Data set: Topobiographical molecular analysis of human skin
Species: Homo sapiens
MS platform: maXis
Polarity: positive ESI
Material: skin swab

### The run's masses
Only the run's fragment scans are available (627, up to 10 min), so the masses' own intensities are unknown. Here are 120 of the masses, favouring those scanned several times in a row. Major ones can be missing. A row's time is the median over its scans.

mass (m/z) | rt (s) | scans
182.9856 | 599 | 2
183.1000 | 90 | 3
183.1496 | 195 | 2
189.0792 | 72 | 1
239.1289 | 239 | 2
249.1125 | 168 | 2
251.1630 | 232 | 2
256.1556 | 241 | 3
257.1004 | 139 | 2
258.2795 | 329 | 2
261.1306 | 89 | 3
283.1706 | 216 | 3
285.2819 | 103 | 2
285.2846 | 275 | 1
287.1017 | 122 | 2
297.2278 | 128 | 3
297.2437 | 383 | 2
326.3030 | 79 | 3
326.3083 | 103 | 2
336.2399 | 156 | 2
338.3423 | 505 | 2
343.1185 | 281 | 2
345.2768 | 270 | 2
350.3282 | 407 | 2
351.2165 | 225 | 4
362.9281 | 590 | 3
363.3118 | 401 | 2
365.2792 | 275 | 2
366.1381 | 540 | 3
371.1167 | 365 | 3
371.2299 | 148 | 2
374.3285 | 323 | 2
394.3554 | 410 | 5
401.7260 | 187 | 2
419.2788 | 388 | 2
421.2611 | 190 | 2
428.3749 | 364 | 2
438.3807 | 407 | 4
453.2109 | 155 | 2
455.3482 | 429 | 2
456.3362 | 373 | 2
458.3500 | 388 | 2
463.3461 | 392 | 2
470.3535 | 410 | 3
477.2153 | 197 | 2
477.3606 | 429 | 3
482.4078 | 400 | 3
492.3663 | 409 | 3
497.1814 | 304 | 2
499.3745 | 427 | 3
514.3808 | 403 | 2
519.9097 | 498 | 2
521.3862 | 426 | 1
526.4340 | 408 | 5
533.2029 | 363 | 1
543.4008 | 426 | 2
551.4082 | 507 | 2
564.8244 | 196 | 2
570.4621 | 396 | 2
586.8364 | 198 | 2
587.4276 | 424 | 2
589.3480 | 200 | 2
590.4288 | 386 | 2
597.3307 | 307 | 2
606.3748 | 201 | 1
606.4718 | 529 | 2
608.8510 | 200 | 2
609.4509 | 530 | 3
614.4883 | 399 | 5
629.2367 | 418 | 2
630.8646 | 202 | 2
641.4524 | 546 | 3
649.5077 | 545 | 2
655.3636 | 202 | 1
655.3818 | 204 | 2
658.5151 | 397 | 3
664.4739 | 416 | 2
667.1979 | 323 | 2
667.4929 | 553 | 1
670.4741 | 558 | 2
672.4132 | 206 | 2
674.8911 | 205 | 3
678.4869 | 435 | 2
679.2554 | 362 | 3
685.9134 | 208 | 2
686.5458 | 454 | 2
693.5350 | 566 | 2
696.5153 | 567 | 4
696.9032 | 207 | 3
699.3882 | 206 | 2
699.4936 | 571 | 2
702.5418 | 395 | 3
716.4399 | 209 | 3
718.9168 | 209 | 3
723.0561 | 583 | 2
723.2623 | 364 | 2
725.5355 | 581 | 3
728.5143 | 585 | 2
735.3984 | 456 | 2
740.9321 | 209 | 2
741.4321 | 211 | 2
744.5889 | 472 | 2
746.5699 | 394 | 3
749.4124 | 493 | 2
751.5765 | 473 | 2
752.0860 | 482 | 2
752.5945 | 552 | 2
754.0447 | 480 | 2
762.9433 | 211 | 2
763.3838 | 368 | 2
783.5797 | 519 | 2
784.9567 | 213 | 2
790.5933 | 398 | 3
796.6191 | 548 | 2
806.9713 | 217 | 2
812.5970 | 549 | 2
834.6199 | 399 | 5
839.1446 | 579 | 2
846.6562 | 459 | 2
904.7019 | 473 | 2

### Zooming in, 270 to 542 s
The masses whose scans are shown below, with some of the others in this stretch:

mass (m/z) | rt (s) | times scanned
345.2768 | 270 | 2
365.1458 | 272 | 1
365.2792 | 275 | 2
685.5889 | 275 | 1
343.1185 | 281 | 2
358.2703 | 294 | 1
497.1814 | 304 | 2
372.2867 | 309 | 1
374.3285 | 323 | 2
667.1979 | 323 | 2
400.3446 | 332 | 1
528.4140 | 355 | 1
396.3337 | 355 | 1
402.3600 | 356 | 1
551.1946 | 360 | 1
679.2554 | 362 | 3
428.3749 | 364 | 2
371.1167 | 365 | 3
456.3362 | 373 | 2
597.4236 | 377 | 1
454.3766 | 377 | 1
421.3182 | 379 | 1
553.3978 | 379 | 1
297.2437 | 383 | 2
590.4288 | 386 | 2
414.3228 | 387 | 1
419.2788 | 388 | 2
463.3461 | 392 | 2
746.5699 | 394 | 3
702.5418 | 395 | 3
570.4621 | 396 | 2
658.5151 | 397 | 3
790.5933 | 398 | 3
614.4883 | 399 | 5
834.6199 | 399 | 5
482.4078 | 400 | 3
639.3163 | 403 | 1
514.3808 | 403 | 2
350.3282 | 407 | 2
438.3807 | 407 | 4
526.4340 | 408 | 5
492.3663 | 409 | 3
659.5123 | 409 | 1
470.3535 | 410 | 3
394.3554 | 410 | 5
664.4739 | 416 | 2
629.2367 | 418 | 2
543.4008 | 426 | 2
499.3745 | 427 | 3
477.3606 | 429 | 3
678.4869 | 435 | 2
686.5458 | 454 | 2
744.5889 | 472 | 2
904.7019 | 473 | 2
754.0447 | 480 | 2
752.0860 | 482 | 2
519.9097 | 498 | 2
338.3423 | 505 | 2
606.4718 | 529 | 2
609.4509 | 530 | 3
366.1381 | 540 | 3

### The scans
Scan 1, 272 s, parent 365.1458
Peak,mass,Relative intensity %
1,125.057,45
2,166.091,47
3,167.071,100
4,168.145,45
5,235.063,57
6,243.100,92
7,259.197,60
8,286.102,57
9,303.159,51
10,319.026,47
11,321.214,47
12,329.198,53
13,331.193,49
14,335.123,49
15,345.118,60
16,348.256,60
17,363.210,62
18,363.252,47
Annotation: Best ion formula, uncertain: C19H22N2NaO4+. Another ion of the same compound would help confirm this.

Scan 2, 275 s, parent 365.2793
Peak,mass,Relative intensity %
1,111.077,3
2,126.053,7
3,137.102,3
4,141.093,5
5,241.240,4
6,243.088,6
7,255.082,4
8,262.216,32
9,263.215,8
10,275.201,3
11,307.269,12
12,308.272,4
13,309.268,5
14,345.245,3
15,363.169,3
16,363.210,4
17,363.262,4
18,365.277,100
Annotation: [M+Na]+ of C19H38N2O3; probably Lauramidopropyl betaine, CCCCCCCCCCCC(=O)NCCC[N+](C)(C)CC(=O)[O-] or a near isomer. A better scan would help confirm this. Estimated probability 0.78.
Ranked candidates for C19H38N2O3 [M+Na]+: Lauramidopropyl betaine, CCCCCCCCCCCC(=O)NCCC[N+](C)(C)CC(=O)[O-] (0.40); something else (0.60)
Annotated peaks: m/z 111.077 C5H12NaO+; m/z 262.216 C17H28NO+; m/z 365.277 C19H38N2NaO3+ precursor

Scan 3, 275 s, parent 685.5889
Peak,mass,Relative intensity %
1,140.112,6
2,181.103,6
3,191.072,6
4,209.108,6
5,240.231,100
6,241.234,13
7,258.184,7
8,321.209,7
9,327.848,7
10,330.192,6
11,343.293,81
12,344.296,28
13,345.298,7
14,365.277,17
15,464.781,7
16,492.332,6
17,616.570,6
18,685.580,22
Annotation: Comes out with scan 2, and the two masses fit one molecule, C19H38N2O3, as [M+Na]+ there and [2M+H]+ here. Tentatively Lauramidopropyl betaine, CCCCCCCCCCCC(=O)NCCC[N+](C)(C)CC(=O)[O-] or a related isomer (C19H38N2O3, [2M+H]+). Another ion of the same compound would help confirm this. Estimated probability 0.61.
Annotated peaks: m/z 209.108 C14H13N2+; m/z 240.231 C15H30NO+; m/z 258.184 C17H24NO+; m/z 343.293 C19H39N2O3+; m/z 685.580 C38H77N4O6+ precursor

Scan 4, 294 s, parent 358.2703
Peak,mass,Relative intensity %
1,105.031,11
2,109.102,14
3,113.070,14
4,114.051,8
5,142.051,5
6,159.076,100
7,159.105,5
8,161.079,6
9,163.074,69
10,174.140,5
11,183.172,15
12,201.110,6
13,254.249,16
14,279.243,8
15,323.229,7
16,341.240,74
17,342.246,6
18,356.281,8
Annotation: Ion C18H36N3O4+, likely [M+H]+ of C18H35N3O4; structure open. Estimated probability 0.76.
Ranked candidates for C18H35N3O4 [M+H]+: Citrulline-C12:0, CCCCCCCCCCCC(=O)NC(CCCNC(N)=O)C(=O)O (in silico) (0.14); something else (0.86)
Annotated peaks: m/z 109.102 C8H13+; m/z 113.070 C5H9N2O+; m/z 159.076 C6H11N2O3+; m/z 161.079 C7H13O4+; m/z 163.074 C10H11O2+; m/z 201.110 C10H17O4+; m/z 254.249 C16H32NO+; m/z 279.243 C17H31N2O+; m/z 323.229 C18H31N2O3+; m/z 341.240 C18H33N2O4+

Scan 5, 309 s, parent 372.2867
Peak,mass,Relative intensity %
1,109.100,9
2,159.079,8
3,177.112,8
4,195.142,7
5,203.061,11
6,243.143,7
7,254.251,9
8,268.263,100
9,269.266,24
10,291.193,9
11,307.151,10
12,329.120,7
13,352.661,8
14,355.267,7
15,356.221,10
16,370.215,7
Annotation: Ion C19H38N3O4+, likely [M+H]+ of C19H37N3O4; structure open. Estimated probability 0.72. Likely class: Carboxylic acids and derivatives. A better scan would help confirm this.
Annotated peaks: m/z 109.100 C8H13+; m/z 159.079 C11H11O+; m/z 268.263 C17H34NO+

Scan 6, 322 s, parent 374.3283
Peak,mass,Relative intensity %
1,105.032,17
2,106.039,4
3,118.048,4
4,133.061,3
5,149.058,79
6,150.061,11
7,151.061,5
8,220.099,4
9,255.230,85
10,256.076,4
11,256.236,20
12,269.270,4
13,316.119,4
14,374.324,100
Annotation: Best ion formula, uncertain: C21H44NO4+. A better scan would help confirm this.

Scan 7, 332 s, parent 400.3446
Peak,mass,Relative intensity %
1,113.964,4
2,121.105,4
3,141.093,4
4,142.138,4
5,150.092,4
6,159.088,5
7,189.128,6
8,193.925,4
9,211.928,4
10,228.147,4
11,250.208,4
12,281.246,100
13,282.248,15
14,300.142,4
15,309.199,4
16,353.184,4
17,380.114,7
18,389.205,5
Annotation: Best ion formula, uncertain: C23H46NO4+. A better scan would help confirm this. Estimated probability 0.77.
Ranked candidates for C23H46NO4 [M]+: 2-[(3S)-3-acetyloxyhexadecanoyl]oxyethyl-trimethylazanium, CCCCCCCCCCCCCC(CC(=O)OCC[N+](C)(C)C)OC(C)=O (0.22); something else (0.78)
Annotated peaks: m/z 189.128 C13H17O+; m/z 281.246 C18H33O2+

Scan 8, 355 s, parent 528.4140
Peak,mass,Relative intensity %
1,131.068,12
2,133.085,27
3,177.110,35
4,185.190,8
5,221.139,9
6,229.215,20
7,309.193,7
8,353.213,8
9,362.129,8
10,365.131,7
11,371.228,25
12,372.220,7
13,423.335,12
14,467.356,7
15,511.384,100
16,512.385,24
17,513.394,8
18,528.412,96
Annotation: Ion C26H58NO9+, likely [M+NH4]+ of C26H54O9; structure open. Estimated probability 0.94. Likely class: Organooxygen compounds.
Ranked candidates for C26H54O9 [M+NH4]+: CCCCCCCCCCOCCOCCOCCOCCOCCOCCOCCOCCO (0.48); CC(C)CCCCCCCOCCOCCOCCOCCOCCOCCOCCOCCO (0.05); CCCCCC(CCC)COCCOCCOCCOCCOCCOCCOCCOCCO (0.04); something else (0.43)
Annotated peaks: m/z 131.068 C6H11O3+; m/z 133.085 C6H13O3+; m/z 177.110 C8H17O4+; m/z 185.190 C12H25O+; m/z 229.215 C14H29O2+; m/z 371.228 C16H35O9+; m/z 372.220 C15H34NO9+; m/z 467.356 C24H51O8+; m/z 511.384 C26H55O9+; m/z 528.412 C26H58NO9+ precursor

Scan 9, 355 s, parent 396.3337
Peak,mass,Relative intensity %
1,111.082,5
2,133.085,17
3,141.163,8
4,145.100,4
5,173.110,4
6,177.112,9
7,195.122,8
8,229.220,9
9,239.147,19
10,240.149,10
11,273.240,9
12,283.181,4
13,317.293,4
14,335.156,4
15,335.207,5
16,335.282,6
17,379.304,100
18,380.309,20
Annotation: Ion C20H46NO6+, likely [M+NH4]+ of C20H42O6; structure open. Estimated probability 0.93. Likely class: Organooxygen compounds.
Ranked candidates for C20H42O6 [M+NH4]+: 2-[2-[2-[2-(2-decoxyethoxy)ethoxy]ethoxy]ethoxy]ethanol, CCCCCCCCCCOCCOCCOCCOCCOCCO (0.35); CC(C)CCCCCCCOCCOCCOCCOCCOCCO (0.11); CCCCCCC(C)CCOCCOCCOCCOCCOCCO (0.05); CCCCC(C)CCCCOCCOCCOCCOCCOCCO (0.05); CCCCCCCC(C)COCCOCCOCCOCCOCCO (0.05); something else (0.39)
Annotated peaks: m/z 133.085 C6H13O3+; m/z 141.163 C10H21+; m/z 145.100 C11H13+; m/z 177.112 C8H17O4+; m/z 195.122 C8H19O5+; m/z 239.147 C10H23O6+; m/z 379.304 C20H43O6+

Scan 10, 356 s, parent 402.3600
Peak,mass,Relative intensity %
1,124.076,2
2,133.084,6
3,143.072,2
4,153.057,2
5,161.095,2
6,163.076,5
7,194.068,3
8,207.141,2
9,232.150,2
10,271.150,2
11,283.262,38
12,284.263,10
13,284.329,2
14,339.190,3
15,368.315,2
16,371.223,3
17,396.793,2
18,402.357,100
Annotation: Tentatively 2-hexadecanoyloxyethyl-bis(2-hydroxyethyl)-methylazanium, CCCCCCCCCCCCCCCC(=O)OCC[N+](C)(CCO)CCO or a related isomer (C23H48NO4, [M]+). A better scan would help confirm this. Estimated probability 0.64.
Annotated peaks: m/z 124.076 C7H10NO+; m/z 161.095 C11H13O+; m/z 283.262 C18H35O2+; m/z 284.329 C19H42N+; m/z 368.315 C22H42NO3+; m/z 402.357 C23H48NO4+ precursor

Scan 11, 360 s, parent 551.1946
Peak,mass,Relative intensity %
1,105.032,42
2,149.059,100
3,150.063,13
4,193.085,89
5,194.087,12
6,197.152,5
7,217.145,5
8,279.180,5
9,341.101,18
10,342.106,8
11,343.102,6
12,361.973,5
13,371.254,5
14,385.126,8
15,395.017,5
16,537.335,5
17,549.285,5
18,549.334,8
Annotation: Ion C30H31O10+, likely [M+H]+ of C30H30O10; structure open. Estimated probability 0.93. Likely class: Benzene and substituted derivatives.
Ranked candidates for C30H30O10 [M+H]+: O=C(OCCOCCOC(=O)c1ccccc1C(=O)OCCOCCOC(=O)c1ccccc1)c1ccccc1 (in silico) (0.22); something else (0.78)
Annotated peaks: m/z 105.032 C7H5O+; m/z 149.059 C9H9O2+; m/z 193.085 C11H13O3+; m/z 197.152 C12H21O2+; m/z 341.101 C19H17O6+; m/z 343.102 C15H19O9+; m/z 385.126 C21H21O7+

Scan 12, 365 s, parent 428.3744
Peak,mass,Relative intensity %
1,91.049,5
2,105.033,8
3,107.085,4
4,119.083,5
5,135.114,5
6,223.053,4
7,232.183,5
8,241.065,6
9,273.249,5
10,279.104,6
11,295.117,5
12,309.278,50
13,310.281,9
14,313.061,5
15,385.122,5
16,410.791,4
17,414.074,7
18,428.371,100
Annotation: Best ion formula, uncertain: C25H50NO4+. Estimated probability 0.84.
Annotated peaks: m/z 105.033 C7H5O+; m/z 107.085 C8H11+; m/z 135.114 C10H15+; m/z 309.278 C20H37O2+; m/z 428.371 C25H50NO4+ precursor

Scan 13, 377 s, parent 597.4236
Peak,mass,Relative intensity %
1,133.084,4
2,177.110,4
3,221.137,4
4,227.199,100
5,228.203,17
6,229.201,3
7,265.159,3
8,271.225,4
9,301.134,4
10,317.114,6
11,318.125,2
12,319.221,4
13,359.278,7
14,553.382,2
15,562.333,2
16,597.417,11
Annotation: Tentatively CCCCCCCCCCCC(=O)OCCOCCOCCOCCOCCOCCOCCOCCOCCO or a related isomer (C30H60O11, [M+H]+). Estimated probability 0.66. Likely class: Fatty Acyls.
Annotated peaks: m/z 177.110 C8H17O4+; m/z 221.137 C10H21O5+; m/z 227.199 C14H27O2+; m/z 359.278 C20H39O5+; m/z 597.417 C30H61O11+ precursor

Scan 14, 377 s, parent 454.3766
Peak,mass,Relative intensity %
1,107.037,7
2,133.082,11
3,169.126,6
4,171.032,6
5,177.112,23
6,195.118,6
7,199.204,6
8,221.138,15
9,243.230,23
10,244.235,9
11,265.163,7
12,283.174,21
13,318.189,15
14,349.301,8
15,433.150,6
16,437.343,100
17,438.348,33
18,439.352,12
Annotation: Ion C23H52NO7+, likely [M+NH4]+ of C23H48O7; structure open. Estimated probability 0.94. Likely class: Organooxygen compounds.
Ranked candidates for C23H48O7 [M+NH4]+: CCCCCCCCCCCOCCOCCOCCOCCOCCOCCO (0.50); something else (0.50)
Annotated peaks: m/z 177.112 C8H17O4+; m/z 199.204 C13H27O+; m/z 221.138 C10H21O5+; m/z 243.230 C15H31O2+; m/z 283.174 C12H27O7+; m/z 437.343 C23H49O7+

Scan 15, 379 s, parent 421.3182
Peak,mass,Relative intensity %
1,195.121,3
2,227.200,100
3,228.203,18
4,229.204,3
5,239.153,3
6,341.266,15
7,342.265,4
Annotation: Ion C22H45O7+, likely [M+H]+ of C22H44O7; structure open. Estimated probability 0.98. Likely class: Fatty Acyls.
Ranked candidates for C22H44O7 [M+H]+: CCCCCCCCCCCC(=O)OCCOCCOCCOCCOCCO (0.50); something else (0.50)
Annotated peaks: m/z 227.200 C14H27O2+; m/z 341.266 C20H37O4+

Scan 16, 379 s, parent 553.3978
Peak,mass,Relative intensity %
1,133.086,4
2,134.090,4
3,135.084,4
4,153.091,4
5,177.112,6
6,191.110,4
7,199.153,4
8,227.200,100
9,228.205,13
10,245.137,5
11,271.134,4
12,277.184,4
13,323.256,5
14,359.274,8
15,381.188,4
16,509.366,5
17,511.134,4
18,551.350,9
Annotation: Ion C28H57O10+, likely [M+H]+ of C28H56O10; structure open. Estimated probability 0.92.
Ranked candidates for C28H56O10 [M+H]+: CCCCCCCCCCCC(=O)OCCOCCOCCOCCOCCOCCOCCOCCO (0.46); something else (0.54)
Annotated peaks: m/z 177.112 C8H17O4+; m/z 227.200 C14H27O2+; m/z 245.137 C12H21O5+; m/z 359.274 C20H39O5+; m/z 509.366 C26H53O9+

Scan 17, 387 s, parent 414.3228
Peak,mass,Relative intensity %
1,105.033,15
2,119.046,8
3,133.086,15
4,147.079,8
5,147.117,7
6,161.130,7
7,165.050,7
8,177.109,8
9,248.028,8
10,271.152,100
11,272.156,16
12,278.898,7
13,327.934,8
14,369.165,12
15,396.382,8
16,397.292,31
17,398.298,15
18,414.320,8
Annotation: Ion C23H44NO5+, likely [M+NH4]+ of C23H40O5; structure open. Estimated probability 0.90.
Ranked candidates for C23H40O5 [M+NH4]+: CCCCCCC(C)(C)c1ccc(OCCOCCOCCOCCO)cc1 (0.49); nonoxynol 4, CCCCCCCCCc1ccc(OCCOCCOCCOCCO)cc1 (0.11); something else (0.40)
Annotated peaks: m/z 105.033 C7H5O+; m/z 147.079 C10H11O+; m/z 147.117 C11H15+; m/z 161.130 C12H17+; m/z 271.152 C14H23O5+; m/z 397.292 C23H41O5+; m/z 414.320 C23H44NO5+ precursor

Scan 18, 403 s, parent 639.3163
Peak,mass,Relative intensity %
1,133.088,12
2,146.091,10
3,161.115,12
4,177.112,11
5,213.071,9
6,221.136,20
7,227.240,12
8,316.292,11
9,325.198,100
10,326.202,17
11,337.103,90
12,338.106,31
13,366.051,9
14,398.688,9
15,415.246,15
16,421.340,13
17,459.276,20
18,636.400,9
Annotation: Best ion formula, uncertain: C29H47N6O8S+. The call may need more than this one scan. Estimated probability 0.50.
Annotated peaks: m/z 146.091 C5H12N3O2+; m/z 316.292 C17H38N3O2+; m/z 366.051 C13H12N5O6S+

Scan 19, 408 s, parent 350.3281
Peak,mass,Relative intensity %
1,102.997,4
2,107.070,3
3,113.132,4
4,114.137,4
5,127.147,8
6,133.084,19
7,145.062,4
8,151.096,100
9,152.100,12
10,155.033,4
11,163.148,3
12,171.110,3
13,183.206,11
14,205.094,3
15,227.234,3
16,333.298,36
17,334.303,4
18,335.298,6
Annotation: Ion C19H44NO4+, likely [M+NH4]+ of C19H40O4; structure open. Estimated probability 0.95.
Ranked candidates for C19H40O4 [M+NH4]+: 2-[2-(2-tridecoxyethoxy)ethoxy]ethanol, CCCCCCCCCCCCCOCCOCCOCCO (0.22); 2-[2-[2-(11-methyldodecoxy)ethoxy]ethoxy]ethanol, CC(C)CCCCCCCCCCOCCOCCOCCO (0.07); 2-[2-(2-tridecan-2-yloxyethoxy)ethoxy]ethanol, CCCCCCCCCCCC(C)OCCOCCOCCO (0.05); something else (0.66)
Annotated peaks: m/z 127.147 C9H19+; m/z 151.096 C6H15O4+; m/z 333.298 C19H41O4+

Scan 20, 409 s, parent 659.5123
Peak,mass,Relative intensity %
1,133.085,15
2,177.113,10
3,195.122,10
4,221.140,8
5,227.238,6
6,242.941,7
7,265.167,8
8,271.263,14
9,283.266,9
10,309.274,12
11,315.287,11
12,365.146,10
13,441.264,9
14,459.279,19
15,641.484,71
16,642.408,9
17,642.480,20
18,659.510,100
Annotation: Ion formula C33H72NO11+; adduct and structure open. Estimated probability 0.91. Likely class: Organooxygen compounds. The selected precursor is its M+1 isotope peak.

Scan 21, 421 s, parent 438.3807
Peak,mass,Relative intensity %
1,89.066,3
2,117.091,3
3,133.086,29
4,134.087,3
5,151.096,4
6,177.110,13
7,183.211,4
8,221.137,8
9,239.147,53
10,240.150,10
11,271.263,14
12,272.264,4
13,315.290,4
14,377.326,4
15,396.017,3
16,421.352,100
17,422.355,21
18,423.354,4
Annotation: Ion C23H52NO6+, likely [M+NH4]+ of C23H48O6; structure open. Estimated probability 0.95. Likely class: Organooxygen compounds.
Ranked candidates for C23H48O6 [M+NH4]+: 2-[2-[2-[2-(2-tridecoxyethoxy)ethoxy]ethoxy]ethoxy]ethanol, CCCCCCCCCCCCCOCCOCCOCCOCCOCCO (0.37); CCCCCCCCCCC(C)COCCOCCOCCOCCOCCO (in silico) (0.03); something else (0.60)
Annotated peaks: m/z 151.096 C6H15O4+; m/z 183.211 C13H27+; m/z 239.147 C10H23O6+; m/z 421.352 C23H49O6+

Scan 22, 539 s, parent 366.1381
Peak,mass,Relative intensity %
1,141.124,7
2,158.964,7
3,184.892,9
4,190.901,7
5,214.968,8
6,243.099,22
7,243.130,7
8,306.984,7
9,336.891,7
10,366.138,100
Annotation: Best ion formula, uncertain: C20H22NaO5+. The selected precursor is its M+1 isotope peak.

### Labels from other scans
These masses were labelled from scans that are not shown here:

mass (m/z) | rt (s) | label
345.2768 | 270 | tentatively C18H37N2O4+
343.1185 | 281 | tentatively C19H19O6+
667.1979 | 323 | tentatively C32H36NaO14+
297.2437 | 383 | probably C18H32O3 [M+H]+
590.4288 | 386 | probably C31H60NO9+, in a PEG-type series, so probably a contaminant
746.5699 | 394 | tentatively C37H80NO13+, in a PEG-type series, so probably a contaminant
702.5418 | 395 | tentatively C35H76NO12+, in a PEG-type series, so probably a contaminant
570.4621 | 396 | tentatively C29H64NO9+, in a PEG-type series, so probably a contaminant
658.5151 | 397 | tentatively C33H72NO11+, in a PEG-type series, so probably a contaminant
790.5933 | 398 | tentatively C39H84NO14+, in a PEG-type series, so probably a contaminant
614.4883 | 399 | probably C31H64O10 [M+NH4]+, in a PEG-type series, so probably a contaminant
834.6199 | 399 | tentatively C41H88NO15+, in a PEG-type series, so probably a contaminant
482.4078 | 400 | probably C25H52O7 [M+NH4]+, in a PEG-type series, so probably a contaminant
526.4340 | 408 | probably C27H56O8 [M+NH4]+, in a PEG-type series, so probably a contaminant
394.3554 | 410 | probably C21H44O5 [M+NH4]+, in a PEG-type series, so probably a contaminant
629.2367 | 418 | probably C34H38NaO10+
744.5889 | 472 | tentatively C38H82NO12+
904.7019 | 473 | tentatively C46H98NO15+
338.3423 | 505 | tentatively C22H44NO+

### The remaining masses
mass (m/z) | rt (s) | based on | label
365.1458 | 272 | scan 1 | tentatively C19H22N2NaO4+
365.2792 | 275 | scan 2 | likely Lauramidopropyl betaine or an isomer, C19H38N2O3 [M+Na]+, usually a lab contaminant
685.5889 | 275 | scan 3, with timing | probably [2M+H]+ of the molecule that gives 365.2792 (likely Lauramidopropyl betaine or an isomer), usually a lab contaminant
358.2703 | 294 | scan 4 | probably C18H35N3O4 [M+H]+
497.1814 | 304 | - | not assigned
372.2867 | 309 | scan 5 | probably C19H37N3O4 [M+H]+
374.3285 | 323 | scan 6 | tentatively C21H44NO4+
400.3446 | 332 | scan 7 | tentatively C23H46NO4+
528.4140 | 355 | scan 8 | probably C26H54O9 [M+NH4]+
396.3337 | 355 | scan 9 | probably C20H42O6 [M+NH4]+
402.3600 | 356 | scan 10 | tentatively 2-hexadecanoyloxyethyl-bis(2-hydroxyethyl)-methylazanium or an isomer, C23H48NO4 [M]+, usually a lab contaminant
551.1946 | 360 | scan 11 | probably C30H30O10 [M+H]+
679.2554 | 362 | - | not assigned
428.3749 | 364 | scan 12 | tentatively C25H50NO4+
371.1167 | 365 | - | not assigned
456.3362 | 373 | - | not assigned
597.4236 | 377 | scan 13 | tentatively CCCCCCCCCCCC(=O)OCCOCCOCCOCCOCCOCCOCCOCCOCCO or an isomer, C30H60O11 [M+H]+, usually a lab contaminant
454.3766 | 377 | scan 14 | probably C23H48O7 [M+NH4]+
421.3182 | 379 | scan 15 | probably C22H44O7 [M+H]+
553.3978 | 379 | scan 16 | probably C28H56O10 [M+H]+
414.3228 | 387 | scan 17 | probably C23H40O5 [M+NH4]+, in a PEG-type series, so probably a contaminant
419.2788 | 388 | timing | probably [M+Na]+ of the molecule that gives 414.3228 (C23H40O5), in a PEG-type series, so probably a contaminant
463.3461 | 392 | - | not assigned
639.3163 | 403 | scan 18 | tentatively C29H47N6O8S+
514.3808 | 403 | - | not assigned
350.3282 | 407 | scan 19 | probably C19H40O4 [M+NH4]+, in a PEG-type series, so probably a contaminant
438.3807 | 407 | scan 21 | probably C23H48O6 [M+NH4]+, in a PEG-type series, so probably a contaminant
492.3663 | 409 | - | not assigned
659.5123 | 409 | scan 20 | perhaps an isotope peak of C33H72NO11+
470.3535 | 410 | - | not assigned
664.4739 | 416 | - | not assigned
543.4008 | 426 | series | probably a PEG-type polymer or detergent, one of a series with steps of C2H4O
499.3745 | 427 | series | probably a PEG-type polymer or detergent, one of a series with steps of C2H4O
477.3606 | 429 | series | probably a PEG-type polymer or detergent, one of a series with steps of C2H4O
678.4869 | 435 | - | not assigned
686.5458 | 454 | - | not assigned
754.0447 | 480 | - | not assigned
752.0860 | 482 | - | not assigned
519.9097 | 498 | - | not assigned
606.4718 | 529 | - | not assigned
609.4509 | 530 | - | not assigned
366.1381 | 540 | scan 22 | perhaps an isotope peak of C20H22NaO5+

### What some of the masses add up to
- At 275 s, 2 masses probably come from one molecule, likely Lauramidopropyl betaine or an isomer (C19H38N2O3), usually a lab contaminant: 365.2792 [M+Na]+ and 685.5889 [2M+H]+.
- At 387 s, 2 masses probably come from one molecule, C23H40O5, in a PEG-type series, so probably a contaminant: 414.3228 [M+NH4]+ and 419.2788 [M+Na]+.